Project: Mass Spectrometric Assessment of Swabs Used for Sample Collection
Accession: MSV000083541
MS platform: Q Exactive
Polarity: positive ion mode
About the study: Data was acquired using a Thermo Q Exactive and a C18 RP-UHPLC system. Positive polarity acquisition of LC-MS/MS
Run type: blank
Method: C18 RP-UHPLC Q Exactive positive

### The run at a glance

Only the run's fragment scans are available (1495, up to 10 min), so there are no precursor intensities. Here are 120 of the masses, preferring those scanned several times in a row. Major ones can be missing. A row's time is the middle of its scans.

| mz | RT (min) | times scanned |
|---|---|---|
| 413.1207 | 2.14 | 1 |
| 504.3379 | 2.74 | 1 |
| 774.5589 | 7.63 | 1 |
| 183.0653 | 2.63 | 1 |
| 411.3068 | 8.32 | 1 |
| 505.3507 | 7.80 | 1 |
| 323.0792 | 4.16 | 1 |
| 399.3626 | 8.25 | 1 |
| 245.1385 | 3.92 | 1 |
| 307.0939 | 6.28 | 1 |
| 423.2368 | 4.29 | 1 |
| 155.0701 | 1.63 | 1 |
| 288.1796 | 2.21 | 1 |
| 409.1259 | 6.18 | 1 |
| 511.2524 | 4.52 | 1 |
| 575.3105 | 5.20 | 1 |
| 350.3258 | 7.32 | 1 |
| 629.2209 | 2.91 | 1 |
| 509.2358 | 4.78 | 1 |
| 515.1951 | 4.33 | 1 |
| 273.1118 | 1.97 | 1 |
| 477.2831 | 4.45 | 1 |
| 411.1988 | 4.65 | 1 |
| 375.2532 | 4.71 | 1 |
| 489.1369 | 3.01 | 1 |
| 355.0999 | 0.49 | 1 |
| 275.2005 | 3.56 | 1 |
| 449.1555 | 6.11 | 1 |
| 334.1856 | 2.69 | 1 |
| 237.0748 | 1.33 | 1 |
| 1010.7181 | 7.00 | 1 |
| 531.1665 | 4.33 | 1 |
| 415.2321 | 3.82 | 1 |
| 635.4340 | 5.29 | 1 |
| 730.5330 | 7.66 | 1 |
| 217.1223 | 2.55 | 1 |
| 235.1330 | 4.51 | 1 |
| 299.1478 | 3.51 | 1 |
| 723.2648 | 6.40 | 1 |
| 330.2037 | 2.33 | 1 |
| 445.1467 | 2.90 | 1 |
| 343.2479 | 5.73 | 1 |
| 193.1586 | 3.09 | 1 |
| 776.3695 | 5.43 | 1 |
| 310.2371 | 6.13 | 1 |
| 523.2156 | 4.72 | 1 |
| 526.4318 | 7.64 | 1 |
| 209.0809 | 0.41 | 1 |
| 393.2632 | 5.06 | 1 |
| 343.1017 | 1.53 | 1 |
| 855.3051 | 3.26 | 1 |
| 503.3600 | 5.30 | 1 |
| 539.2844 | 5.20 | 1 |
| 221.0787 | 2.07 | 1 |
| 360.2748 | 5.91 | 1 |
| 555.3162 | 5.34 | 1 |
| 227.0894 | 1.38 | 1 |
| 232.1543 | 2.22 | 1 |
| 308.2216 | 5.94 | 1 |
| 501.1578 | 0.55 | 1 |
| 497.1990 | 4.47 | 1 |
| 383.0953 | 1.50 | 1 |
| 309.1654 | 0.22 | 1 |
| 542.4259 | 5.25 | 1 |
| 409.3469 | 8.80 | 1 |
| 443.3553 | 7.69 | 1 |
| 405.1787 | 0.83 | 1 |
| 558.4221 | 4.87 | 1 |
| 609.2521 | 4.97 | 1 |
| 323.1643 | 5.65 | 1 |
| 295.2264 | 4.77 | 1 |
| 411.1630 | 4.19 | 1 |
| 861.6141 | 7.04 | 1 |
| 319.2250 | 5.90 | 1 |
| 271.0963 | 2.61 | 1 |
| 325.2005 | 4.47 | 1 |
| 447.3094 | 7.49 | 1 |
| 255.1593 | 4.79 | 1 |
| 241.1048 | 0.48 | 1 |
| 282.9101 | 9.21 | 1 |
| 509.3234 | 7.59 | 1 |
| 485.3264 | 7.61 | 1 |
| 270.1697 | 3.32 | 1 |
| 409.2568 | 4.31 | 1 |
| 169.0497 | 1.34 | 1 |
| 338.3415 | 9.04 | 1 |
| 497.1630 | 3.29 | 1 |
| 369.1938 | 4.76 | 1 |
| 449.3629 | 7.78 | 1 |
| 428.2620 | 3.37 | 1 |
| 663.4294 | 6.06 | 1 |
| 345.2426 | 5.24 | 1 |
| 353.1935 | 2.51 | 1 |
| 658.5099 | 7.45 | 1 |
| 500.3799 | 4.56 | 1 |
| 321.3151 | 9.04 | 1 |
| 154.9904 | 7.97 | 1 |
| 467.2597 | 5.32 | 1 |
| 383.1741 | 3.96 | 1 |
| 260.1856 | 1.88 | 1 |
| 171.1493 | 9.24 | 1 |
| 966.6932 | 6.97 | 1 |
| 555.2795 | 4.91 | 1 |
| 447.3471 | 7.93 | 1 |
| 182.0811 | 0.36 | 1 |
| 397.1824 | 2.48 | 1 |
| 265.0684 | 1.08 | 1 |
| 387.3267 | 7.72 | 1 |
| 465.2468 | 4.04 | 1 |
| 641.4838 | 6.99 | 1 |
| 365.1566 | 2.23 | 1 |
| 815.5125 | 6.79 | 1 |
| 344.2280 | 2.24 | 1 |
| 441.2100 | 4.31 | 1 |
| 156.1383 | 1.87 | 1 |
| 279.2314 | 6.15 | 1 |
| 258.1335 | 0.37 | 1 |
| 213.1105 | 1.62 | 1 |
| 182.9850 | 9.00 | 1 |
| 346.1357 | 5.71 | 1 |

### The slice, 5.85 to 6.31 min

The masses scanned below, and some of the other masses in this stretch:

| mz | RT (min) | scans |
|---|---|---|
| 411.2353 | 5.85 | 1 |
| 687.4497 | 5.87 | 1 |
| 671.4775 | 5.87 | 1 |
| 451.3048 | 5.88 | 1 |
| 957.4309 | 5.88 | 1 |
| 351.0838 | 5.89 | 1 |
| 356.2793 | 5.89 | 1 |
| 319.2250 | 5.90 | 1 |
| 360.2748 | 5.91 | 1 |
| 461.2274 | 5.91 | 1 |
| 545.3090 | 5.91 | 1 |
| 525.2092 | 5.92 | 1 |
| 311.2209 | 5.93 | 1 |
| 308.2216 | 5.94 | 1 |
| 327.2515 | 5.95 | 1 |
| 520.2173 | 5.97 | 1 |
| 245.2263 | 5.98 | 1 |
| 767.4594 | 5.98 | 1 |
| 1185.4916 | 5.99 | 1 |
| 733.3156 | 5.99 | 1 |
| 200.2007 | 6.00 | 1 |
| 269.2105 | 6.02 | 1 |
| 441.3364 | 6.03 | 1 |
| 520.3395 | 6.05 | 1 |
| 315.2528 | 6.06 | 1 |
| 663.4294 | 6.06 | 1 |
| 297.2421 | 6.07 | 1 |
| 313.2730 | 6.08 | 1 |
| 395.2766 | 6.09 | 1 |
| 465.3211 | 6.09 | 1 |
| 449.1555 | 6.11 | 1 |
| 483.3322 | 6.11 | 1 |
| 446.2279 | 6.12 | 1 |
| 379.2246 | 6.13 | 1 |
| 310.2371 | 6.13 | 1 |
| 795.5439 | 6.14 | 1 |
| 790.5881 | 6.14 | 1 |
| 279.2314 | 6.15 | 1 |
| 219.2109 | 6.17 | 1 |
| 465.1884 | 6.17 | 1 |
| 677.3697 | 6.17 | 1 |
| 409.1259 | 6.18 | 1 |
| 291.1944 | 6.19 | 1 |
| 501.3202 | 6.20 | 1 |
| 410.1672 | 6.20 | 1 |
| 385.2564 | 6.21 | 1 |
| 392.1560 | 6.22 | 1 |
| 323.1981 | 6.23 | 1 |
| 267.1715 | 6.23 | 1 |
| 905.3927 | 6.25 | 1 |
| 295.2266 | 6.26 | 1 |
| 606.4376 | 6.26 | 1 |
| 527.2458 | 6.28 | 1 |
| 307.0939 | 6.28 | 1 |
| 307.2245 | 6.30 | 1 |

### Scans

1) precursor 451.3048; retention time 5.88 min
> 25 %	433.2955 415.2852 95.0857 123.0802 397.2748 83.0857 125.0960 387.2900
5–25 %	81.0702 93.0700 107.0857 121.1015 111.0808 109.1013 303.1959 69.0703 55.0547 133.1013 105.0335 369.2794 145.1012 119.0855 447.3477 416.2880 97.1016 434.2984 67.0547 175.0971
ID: Tentative composition C26H43O6+. Another ion of the same compound would help confirm this. Confidence 0.79.

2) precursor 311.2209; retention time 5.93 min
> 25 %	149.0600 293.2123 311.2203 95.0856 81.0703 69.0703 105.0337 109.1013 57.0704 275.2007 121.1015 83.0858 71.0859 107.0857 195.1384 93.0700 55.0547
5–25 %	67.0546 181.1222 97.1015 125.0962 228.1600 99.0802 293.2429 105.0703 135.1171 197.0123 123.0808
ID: Fragment formulas: 293.2123 C18H29O3+, 149.0600 C9H9O2+. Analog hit: FA 18:2;O | [M+H]+ | delta +13.9793 | +O -H2. So [M+H]+ of C18H30O4. Treat the relationship as a lead only.

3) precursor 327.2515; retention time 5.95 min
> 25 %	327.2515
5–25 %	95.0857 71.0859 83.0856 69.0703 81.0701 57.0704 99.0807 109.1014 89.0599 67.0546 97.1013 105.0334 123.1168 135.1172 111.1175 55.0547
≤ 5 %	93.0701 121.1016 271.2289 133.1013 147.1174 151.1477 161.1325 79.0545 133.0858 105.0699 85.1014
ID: Ion formula C19H35O4+; adduct and structure open. Confidence 1.00.

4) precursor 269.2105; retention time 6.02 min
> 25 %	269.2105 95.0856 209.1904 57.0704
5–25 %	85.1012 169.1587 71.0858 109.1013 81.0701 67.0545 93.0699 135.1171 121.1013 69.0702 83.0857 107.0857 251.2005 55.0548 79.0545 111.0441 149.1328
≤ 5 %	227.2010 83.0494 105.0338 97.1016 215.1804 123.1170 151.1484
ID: Fragment formulas: 209.1904 C14H25O+, 95.0856 C7H11+, 85.1012 C6H13+, 57.0704 C4H9+. Ion formula C16H29O3+; adduct and structure open. Confidence 1.00.

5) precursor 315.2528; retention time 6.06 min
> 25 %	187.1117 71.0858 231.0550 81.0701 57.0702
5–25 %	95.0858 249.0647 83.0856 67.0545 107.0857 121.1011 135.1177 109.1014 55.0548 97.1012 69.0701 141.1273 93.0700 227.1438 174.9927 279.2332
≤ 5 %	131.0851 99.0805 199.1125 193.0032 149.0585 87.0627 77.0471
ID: Assigned product ions: 81.0701 C6H9+, 71.0858 C5H11+. Ion formula C18H35O4+; adduct and structure open.

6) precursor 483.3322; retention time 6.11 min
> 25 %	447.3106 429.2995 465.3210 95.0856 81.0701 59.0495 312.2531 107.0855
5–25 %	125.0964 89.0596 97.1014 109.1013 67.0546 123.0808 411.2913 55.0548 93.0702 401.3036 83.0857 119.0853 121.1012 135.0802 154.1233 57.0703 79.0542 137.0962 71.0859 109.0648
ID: Assigned product ions: 465.3210 C27H45O6+, 447.3106 C27H43O5+, 429.2995 C27H41O4+. Ion formula C27H47O7+; adduct and structure open. Confidence 0.98.

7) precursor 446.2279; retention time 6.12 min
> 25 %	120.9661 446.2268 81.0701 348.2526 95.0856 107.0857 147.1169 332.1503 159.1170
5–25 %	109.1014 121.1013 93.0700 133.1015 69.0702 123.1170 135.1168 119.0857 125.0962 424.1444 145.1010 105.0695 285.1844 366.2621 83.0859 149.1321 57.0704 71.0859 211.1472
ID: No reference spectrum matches. No confident formula. Losses from the precursor: H3PO4 to 348.2526. Fragments with one fitting formula: 159.1170 C12H15+, 147.1169 C11H15+, 107.0857 C8H11+, 95.0856 C7H11+, 81.0701 C6H9+.

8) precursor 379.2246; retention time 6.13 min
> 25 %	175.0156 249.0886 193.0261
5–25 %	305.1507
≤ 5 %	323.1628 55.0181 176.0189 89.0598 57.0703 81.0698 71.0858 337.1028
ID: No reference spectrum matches. Candidate ion formulas, none certain: C18H36O6P+ 0.59. The first would be C18H35O6P as [M+H]+. If C18H36O6P+: fragment formulas: 249.0886 C10H18O5P+, 193.0261 C6H10O5P+, 175.0156 C6H8O4P+.

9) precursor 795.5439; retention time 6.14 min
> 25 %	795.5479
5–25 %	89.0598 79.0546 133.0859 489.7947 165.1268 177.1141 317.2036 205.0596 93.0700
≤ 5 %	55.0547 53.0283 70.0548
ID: [M+Na]+ of C39H80O14, probably CC(O)COC(C)COC(C)COC(C)COC(C)COC(C)COC(C)COC(C)COC(C)COC(C)COC(C)COC(C)COC(C)CO. Confidence 0.72. Likely class: Organooxygen compounds. Another ion of the same compound would help confirm this.

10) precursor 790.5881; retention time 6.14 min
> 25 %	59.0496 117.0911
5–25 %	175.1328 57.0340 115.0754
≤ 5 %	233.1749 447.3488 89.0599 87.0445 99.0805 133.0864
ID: Comes out with scan 9, and together they fit one molecule, C39H80O14, as [M+Na]+ there and [M+NH4]+ here. [M+NH4]+ of C39H80O14, probably CC(O)COC(C)COC(C)COC(C)COC(C)COC(C)COC(C)COC(C)COC(C)COC(C)COC(C)COC(C)COC(C)CO. Confidence 0.77. Likely class: Organooxygen compounds.
Possible structures for C39H80O14 [M+NH4]+ (probability):
- CC(O)COC(C)COC(C)COC(C)COC(C)COC(C)COC(C)COC(C)COC(C)COC(C)COC(C)COC(C)COC(C)CO: 0.77
- other: 0.23

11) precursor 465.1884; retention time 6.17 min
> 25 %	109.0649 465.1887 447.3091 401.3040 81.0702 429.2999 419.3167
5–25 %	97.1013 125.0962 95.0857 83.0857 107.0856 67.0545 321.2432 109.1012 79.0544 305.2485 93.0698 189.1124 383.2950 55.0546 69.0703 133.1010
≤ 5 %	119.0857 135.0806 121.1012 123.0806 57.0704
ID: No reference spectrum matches. No confident formula. Fragments with one fitting formula: 125.0962 C8H13O+, 109.0649 C7H9O+, 97.1013 C7H13+, 95.0857 C7H11+, 81.0702 C6H9+.

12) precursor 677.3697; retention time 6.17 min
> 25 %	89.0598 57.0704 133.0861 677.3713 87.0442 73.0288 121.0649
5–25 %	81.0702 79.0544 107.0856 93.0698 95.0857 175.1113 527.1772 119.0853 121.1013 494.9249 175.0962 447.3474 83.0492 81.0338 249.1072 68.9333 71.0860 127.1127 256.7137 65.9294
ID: Tentative composition C41H49N4O5+. Confidence 0.58.

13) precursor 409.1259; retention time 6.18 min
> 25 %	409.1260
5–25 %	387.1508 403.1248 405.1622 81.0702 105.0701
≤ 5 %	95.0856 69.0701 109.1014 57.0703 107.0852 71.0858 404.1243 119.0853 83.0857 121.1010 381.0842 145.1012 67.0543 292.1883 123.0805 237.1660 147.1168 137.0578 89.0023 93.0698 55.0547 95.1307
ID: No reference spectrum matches. No confident formula. Fragments with one fitting formula: 109.1014 C8H13+, 105.0701 C8H9+, 95.0856 C7H11+, 81.0702 C6H9+, 69.0701 C5H9+.

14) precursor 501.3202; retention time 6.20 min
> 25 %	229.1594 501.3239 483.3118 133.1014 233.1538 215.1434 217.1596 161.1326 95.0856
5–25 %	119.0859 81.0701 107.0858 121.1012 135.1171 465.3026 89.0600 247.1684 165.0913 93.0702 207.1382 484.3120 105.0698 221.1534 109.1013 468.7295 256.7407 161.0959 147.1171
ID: Ion formula C30H45O6+; adduct and structure open. Confidence 0.95.

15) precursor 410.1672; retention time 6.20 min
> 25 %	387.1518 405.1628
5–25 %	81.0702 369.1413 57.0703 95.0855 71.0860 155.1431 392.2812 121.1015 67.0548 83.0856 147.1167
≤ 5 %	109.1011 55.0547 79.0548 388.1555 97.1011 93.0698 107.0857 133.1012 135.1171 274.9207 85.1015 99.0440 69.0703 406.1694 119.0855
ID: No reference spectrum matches. No confident formula. Fragments with one fitting formula: 155.1431 C10H19O+, 95.0855 C7H11+, 81.0702 C6H9+, 71.0860 C5H11+, 57.0703 C4H9+.

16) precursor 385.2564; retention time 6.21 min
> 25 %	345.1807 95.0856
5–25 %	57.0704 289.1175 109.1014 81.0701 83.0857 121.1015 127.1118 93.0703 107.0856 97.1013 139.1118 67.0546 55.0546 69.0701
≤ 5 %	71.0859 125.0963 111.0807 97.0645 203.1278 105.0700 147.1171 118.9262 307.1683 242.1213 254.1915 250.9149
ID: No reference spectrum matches. No confident formula. Fragments with one fitting formula: 109.1014 C8H13+, 95.0856 C7H11+, 83.0857 C6H11+, 81.0701 C6H9+, 57.0704 C4H9+.

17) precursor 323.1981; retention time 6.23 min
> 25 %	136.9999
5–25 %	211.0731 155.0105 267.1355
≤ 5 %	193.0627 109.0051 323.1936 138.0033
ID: [M+H]+ of C15H31O5P, probably butyl 3-dibutoxyphosphorylpropanoate, CCCCOC(=O)CCP(=O)(OCCCC)OCCCC. Confidence 0.73. Likely class: Organic phosphonic acids and derivatives.
Possible structures for C15H31O5P [M+H]+ (probability):
- butyl 3-dibutoxyphosphorylpropanoate, CCCCOC(=O)CCP(=O)(OCCCC)OCCCC: 0.73
- other: 0.27

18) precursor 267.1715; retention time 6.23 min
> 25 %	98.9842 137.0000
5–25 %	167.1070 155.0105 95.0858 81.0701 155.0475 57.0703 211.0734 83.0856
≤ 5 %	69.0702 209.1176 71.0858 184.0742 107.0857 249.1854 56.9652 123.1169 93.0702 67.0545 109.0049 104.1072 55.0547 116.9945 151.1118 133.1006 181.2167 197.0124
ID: Assigned product ions: 155.0475 C4H12O4P+, 98.9842 H4O4P+, 95.0858 C7H11+, 83.0856 C6H11+, 81.0701 C6H9+, 57.0703 C4H9+. [M+H]+ of C12H27O4P; best candidate, uncertain: Tributyl phosphate, CCCCOP(=O)(OCCCC)OCCCC. Confidence 0.54. Likely class: Organic phosphoric acids and derivatives.
Possible structures for C12H27O4P [M+H]+ (probability):
- Tributyl phosphate, CCCCOP(=O)(OCCCC)OCCCC: 0.54
- Triisobutyl phosphate, CC(C)COP(=O)(OCC(C)C)OCC(C)C: 0.05
- other: 0.41

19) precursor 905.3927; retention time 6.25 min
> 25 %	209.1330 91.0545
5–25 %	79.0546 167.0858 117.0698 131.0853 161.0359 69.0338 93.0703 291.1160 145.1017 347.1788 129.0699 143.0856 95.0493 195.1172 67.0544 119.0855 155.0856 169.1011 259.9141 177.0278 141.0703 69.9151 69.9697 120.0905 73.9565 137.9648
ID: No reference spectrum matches. No confident formula. Fragments with one fitting formula: 131.0853 C10H11+, 117.0698 C9H9+, 91.0545 C7H7+, 79.0546 C6H7+, 69.0338 C4H5O+.

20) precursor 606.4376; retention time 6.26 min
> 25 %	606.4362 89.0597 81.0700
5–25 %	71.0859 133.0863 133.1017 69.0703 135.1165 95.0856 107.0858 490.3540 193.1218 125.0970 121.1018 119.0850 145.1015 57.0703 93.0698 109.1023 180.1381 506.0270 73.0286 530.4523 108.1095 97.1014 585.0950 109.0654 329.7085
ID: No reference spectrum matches. Candidate ion formulas, none certain: C35H60NO7+ 0.28. Fragments with one fitting formula: 133.1017 C10H13+, 133.0863 C6H13O3+, 89.0597 C4H9O2+, 81.0700 C6H9+, 71.0859 C5H11+.

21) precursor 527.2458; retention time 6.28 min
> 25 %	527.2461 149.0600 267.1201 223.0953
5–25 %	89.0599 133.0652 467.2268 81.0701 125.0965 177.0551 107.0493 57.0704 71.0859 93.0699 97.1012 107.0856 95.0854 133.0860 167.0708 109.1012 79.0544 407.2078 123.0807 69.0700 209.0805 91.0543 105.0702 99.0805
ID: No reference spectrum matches. No confident formula. Losses from the precursor: C2H4O2 to 467.2268. Fragments with one fitting formula: 125.0965 C8H13O+, 107.0493 C7H7O+, 89.0599 C4H9O2+, 81.0701 C6H9+, 57.0704 C4H9+.

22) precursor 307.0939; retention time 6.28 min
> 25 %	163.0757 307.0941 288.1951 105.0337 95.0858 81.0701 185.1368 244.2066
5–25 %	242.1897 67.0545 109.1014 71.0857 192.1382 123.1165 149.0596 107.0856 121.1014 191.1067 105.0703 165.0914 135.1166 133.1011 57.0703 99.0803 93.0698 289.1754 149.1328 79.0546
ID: C17H16NaO4+; most likely C17H16O4 as [M+Na]+. No structure assigned. Confidence 0.86.
Possible structures for C17H16O4 [M+Na]+ (probability):
- CC(COC(=O)c1ccccc1)OC(=O)c1ccccc1: 0.47
- 3-benzoyloxypropyl benzoate, O=C(OCCCOC(=O)c1ccccc1)c1ccccc1: 0.14
- other: 0.39

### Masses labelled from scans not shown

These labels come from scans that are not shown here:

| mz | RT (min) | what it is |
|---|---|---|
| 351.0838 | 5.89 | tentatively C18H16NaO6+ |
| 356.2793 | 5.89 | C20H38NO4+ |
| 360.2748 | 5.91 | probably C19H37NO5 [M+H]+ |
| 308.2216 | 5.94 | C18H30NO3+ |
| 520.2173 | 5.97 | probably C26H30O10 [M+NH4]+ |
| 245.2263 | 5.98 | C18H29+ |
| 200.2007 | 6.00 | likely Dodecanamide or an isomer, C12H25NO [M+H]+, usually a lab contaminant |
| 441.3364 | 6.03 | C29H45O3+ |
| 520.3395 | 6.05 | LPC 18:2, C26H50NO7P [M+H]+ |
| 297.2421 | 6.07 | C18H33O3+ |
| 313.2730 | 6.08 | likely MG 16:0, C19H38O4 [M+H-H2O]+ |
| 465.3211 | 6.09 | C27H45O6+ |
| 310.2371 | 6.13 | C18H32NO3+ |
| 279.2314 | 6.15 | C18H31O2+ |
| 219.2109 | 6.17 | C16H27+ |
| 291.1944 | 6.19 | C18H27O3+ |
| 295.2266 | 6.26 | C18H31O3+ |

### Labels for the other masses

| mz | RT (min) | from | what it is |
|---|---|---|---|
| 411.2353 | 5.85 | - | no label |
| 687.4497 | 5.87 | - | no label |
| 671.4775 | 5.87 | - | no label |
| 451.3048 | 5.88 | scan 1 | tentatively C26H43O6+ |
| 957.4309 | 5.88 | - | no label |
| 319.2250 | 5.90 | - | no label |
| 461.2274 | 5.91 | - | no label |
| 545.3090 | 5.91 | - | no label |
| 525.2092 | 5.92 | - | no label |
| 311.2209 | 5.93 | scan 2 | probably C18H30O4 [M+H]+ |
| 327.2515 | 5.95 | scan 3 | C19H35O4+ |
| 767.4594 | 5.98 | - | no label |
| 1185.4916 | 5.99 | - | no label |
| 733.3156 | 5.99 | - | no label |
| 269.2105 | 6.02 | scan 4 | C16H29O3+ |
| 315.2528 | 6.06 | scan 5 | probably C18H35O4+ |
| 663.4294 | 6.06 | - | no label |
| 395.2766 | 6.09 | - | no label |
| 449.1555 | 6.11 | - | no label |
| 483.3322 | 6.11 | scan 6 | C27H47O7+ |
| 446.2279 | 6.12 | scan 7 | no label |
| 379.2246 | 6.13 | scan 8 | no label |
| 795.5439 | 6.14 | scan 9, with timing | probably [M+Na]+ of the molecule that gives 790.5881 (C39H80O14), usually a lab contaminant |
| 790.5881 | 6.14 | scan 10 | likely CC(O)COC(C)COC(C)COC(C)COC(C)COC(C)COC(C)COC(C)COC(C)COC(C)COC(C)COC(C)COC(C)CO, C39H80O14 [M+NH4]+, usually a lab contaminant |
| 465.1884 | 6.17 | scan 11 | no label |
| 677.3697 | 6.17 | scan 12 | tentatively C41H49N4O5+ |
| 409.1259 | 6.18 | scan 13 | no label |
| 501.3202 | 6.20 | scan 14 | C30H45O6+ |
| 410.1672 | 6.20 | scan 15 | no label |
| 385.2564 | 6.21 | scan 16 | no label |
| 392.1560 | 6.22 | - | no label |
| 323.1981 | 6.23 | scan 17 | likely butyl 3-dibutoxyphosphorylpropanoate, C15H31O5P [M+H]+, usually a lab contaminant |
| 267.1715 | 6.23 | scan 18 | tentatively Tributyl phosphate, C12H27O4P [M+H]+, usually a lab contaminant |
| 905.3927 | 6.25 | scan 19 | no label |
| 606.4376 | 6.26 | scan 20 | no label |
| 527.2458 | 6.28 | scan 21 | no label |
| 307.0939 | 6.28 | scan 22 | probably C17H16O4 [M+Na]+ |
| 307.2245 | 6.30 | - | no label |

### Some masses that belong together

- At 6.14 min, 2 masses probably come from one molecule, likely CC(O)COC(C)COC(C)COC(C)COC(C)COC(C)COC(C)COC(C)COC(C)COC(C)COC(C)COC(C)COC(C)CO (C39H80O14), usually a lab contaminant: 790.5881 [M+NH4]+ and 795.5439 [M+Na]+.